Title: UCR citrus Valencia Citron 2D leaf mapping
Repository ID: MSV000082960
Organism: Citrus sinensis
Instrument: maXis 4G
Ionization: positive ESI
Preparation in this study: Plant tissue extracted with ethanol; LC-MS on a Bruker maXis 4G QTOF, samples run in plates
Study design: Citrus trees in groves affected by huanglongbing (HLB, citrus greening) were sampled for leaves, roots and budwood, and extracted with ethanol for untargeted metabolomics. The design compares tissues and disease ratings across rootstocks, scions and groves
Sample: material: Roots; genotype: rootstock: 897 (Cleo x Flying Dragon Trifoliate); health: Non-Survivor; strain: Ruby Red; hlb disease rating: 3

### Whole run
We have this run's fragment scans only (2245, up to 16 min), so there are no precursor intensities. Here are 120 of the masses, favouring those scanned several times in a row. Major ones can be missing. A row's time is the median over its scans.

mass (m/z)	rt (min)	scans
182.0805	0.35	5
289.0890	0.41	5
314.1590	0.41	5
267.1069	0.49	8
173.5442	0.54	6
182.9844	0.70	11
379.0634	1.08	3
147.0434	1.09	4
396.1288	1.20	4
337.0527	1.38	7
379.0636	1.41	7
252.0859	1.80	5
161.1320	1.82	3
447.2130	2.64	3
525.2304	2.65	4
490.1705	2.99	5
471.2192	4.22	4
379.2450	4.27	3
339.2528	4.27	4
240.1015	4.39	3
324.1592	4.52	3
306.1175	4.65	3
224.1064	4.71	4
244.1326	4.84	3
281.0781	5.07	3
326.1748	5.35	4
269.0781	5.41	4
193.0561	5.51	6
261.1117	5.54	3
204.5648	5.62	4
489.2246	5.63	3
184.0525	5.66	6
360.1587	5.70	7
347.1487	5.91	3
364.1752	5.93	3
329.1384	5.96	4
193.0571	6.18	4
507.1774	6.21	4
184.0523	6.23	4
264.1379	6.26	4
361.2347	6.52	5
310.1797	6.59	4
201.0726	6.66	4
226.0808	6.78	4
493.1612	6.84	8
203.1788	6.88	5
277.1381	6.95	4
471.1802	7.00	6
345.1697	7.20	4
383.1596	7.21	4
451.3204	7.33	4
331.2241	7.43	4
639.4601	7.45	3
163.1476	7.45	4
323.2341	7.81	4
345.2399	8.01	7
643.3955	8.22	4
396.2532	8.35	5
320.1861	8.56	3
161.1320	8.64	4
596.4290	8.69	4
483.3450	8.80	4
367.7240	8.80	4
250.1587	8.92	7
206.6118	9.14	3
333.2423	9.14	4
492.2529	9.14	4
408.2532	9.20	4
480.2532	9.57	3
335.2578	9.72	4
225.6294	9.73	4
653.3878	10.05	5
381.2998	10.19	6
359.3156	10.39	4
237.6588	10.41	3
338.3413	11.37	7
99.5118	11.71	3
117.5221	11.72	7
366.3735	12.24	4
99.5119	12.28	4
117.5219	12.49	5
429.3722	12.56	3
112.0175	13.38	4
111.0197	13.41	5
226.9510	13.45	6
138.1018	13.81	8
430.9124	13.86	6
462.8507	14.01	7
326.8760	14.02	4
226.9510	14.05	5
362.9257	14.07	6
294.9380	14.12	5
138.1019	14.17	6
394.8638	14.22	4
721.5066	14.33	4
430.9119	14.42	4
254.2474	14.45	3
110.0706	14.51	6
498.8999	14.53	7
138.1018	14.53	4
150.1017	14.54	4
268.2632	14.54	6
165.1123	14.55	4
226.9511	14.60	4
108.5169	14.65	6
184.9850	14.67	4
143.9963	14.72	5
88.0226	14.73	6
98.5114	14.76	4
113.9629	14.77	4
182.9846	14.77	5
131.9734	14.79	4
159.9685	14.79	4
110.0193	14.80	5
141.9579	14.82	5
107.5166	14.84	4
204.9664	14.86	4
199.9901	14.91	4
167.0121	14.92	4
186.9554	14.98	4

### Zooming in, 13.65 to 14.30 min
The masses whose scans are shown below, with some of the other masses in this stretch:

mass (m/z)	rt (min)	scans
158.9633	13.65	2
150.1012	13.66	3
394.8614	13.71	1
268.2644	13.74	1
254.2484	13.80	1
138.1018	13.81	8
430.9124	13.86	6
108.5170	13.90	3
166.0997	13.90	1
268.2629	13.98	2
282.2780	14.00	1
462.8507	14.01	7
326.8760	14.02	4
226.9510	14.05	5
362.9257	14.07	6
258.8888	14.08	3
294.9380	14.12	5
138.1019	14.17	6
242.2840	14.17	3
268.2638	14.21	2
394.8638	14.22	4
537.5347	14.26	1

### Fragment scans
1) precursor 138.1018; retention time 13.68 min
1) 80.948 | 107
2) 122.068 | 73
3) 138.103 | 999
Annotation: The ion is C7H12N3+. This scan alone may not settle the call.

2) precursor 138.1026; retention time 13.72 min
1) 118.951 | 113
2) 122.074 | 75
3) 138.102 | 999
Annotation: The ion is C7H12N3+. This scan alone may not settle the call.

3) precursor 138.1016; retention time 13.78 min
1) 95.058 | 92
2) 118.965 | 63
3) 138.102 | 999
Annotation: Best ion formula, uncertain: C7H12N3+. This scan alone may not settle the call.

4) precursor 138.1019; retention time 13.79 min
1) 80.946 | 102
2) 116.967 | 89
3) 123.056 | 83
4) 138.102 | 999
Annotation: The ion is C7H12N3+. This scan alone may not settle the call.

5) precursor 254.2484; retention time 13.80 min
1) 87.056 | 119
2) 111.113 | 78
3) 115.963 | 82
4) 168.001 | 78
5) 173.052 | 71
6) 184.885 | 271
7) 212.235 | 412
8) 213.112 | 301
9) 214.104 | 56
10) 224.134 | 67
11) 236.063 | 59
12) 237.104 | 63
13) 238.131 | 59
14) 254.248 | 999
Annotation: Best ion formula, uncertain: C16H32NO+. This scan alone may not settle the call.

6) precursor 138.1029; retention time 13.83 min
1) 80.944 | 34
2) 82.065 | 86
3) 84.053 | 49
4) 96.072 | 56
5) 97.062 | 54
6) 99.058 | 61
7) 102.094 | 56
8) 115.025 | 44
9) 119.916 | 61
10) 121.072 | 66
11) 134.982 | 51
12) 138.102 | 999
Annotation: Best ion formula, uncertain: C7H12N3+.

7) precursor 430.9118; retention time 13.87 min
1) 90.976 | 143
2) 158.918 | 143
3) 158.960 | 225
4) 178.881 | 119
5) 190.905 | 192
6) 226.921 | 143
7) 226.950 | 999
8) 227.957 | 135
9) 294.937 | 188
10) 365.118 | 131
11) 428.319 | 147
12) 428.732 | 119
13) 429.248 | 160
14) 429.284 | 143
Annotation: Likely salt cluster ion. This scan alone may not settle the call. (p = 0.53)

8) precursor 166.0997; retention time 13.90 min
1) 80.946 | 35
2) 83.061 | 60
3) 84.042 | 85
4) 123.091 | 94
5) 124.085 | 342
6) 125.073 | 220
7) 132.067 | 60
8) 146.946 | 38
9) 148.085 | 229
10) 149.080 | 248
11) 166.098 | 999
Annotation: Small ions: 83.061 C4H7N2+. No formula scored well. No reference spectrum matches.

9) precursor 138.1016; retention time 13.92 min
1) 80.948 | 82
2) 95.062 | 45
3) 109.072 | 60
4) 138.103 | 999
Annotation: The ion is C7H12N3+. This scan alone may not settle the call.

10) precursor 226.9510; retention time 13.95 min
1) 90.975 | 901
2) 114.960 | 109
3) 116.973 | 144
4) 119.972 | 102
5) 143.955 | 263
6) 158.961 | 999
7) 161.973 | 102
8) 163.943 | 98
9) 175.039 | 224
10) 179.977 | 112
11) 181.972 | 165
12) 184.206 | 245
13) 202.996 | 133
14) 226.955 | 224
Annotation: Likely salt cluster ion. This scan alone may not settle the call. (p = 0.78)

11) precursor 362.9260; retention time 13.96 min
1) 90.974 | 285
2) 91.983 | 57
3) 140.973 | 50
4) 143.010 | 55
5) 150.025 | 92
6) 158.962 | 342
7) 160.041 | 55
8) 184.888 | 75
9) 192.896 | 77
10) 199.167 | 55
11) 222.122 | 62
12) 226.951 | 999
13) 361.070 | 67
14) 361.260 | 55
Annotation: Likely salt cluster ion. (p = 0.80)

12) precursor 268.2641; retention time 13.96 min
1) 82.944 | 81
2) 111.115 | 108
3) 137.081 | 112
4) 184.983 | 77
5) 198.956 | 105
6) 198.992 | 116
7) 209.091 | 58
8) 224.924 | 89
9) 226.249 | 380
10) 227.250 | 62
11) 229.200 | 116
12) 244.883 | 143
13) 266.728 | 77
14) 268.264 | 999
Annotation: Best ion formula, uncertain: C17H34NO+. This scan alone may not settle the call. Much of the strong signal is not assigned to this ion.

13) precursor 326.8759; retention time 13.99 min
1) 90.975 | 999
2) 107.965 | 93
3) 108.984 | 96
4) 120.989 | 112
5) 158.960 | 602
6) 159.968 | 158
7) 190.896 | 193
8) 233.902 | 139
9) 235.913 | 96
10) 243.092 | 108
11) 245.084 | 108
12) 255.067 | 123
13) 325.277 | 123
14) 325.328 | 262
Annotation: Likely inorganic or metal-containing ion. This scan alone may not settle the call. (p = 0.78)

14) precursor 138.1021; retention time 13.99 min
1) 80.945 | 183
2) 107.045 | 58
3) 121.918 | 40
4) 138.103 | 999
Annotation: The ion is C7H12N3+. This scan alone may not settle the call.

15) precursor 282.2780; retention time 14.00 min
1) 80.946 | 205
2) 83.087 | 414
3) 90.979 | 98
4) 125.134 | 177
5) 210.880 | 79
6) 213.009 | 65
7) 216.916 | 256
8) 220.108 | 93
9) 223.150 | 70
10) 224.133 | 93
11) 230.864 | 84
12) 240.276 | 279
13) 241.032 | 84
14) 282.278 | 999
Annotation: Best ion formula, uncertain: C18H36NO+. This scan alone may not settle the call.

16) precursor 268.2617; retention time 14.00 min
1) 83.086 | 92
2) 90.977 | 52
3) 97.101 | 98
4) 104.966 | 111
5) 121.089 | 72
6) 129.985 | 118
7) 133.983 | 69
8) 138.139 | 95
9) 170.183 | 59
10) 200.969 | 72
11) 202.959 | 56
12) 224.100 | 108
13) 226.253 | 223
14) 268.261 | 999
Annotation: Best ion formula, uncertain: C17H34NO+. This scan alone may not settle the call.

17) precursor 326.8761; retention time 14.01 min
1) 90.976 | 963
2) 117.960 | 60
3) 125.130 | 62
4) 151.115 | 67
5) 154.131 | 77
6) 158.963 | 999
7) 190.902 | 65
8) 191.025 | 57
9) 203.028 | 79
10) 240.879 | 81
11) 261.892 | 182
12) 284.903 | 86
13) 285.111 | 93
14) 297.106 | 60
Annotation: Likely inorganic or metal-containing ion. (p = 0.80)

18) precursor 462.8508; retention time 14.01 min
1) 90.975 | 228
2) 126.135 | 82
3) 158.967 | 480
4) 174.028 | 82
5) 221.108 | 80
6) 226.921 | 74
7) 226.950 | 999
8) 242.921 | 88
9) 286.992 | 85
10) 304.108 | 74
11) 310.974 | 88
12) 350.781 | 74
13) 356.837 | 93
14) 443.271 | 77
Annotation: Likely inorganic or metal-containing ion. This scan alone may not settle the call. (p = 0.78)

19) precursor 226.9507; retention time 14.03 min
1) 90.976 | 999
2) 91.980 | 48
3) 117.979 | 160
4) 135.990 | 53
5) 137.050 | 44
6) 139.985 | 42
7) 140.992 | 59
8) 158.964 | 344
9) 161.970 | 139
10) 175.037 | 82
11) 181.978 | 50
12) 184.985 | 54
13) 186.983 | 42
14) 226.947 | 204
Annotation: Likely salt cluster ion. (p = 0.80)

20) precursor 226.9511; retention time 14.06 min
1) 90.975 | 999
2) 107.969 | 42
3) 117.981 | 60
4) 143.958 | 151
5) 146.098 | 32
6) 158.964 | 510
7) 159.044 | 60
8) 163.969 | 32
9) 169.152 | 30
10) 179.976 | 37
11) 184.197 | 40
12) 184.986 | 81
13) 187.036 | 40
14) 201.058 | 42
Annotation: Likely salt cluster ion. (p = 0.97)

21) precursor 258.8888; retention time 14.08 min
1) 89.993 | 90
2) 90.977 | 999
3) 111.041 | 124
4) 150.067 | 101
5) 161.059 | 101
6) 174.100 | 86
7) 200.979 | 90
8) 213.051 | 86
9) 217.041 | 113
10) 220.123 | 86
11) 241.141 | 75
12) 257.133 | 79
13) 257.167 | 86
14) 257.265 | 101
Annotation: Likely salt cluster ion: CH5O4Cl2Na3K+. This scan alone may not settle the call. (p = 0.94)

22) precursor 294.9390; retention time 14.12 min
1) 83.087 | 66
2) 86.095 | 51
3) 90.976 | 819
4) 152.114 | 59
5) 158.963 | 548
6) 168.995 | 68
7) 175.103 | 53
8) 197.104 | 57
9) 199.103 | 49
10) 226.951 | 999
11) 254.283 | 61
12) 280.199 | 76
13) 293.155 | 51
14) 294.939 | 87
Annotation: Likely salt cluster ion. (p = 0.97)

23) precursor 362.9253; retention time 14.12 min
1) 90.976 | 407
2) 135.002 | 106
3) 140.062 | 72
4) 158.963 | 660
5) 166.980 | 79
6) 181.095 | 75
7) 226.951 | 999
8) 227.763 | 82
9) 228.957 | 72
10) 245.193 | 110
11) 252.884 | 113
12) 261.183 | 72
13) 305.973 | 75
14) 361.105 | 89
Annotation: Likely salt cluster ion. (p = 0.80)

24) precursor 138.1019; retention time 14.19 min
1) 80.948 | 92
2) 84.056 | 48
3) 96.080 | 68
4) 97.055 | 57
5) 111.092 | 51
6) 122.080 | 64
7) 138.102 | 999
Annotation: The ion is C7H12N3+. This scan alone may not settle the call.

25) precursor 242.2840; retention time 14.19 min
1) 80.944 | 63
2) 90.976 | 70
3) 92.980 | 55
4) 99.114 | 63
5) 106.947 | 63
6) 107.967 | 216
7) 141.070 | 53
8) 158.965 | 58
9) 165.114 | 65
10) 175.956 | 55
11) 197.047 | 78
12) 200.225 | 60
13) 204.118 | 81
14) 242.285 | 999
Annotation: Best ion formula, uncertain: C16H36N+.

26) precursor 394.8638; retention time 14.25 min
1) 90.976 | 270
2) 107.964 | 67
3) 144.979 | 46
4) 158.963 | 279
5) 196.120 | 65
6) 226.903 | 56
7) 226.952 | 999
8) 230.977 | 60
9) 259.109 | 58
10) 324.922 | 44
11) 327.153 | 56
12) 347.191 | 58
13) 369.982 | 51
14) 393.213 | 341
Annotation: Likely inorganic or metal-containing ion. (p = 0.80)

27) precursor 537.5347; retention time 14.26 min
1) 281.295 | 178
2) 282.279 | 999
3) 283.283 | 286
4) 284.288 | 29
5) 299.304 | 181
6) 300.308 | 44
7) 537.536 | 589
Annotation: [M+H]+ of C34H68N2O2; a weak lead is N-[2-(hexadecanoylamino)ethyl]hexadecanamide, CCCCCCCCCCCCCCCC(=O)NCCNC(=O)CCCCCCCCCCCCCCC or something close to it. (p = 0.68) Likely class: Fatty Acyls.

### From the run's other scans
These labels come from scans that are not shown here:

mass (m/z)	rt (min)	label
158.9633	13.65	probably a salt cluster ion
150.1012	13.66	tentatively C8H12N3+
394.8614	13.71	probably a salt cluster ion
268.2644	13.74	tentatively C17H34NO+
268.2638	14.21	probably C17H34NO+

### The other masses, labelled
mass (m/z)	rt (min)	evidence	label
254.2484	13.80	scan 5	tentatively C16H32NO+
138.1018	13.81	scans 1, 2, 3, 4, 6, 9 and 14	probably C7H12N3+
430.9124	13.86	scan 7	probably a salt cluster ion
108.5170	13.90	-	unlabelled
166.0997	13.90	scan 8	unlabelled
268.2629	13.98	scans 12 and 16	tentatively C17H34NO+ (the spectrum may be mixed)
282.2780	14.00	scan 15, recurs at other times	tentatively C18H36NO+ (perhaps background, or a peak's tail)
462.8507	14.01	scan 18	probably an inorganic or metal-containing ion
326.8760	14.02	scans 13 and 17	probably an inorganic or metal-containing ion
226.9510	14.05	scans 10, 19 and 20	probably a salt cluster ion
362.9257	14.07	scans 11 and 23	probably a salt cluster ion
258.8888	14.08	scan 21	probably a salt cluster ion
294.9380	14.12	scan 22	probably a salt cluster ion
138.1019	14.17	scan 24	probably C7H12N3+
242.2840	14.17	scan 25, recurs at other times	tentatively C16H36N+ (perhaps background, or a peak's tail)
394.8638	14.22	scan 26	probably an inorganic or metal-containing ion
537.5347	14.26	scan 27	tentatively N-[2-(hexadecanoylamino)ethyl]hexadecanamide or an isomer, C34H68N2O2 [M+H]+, usually a lab contaminant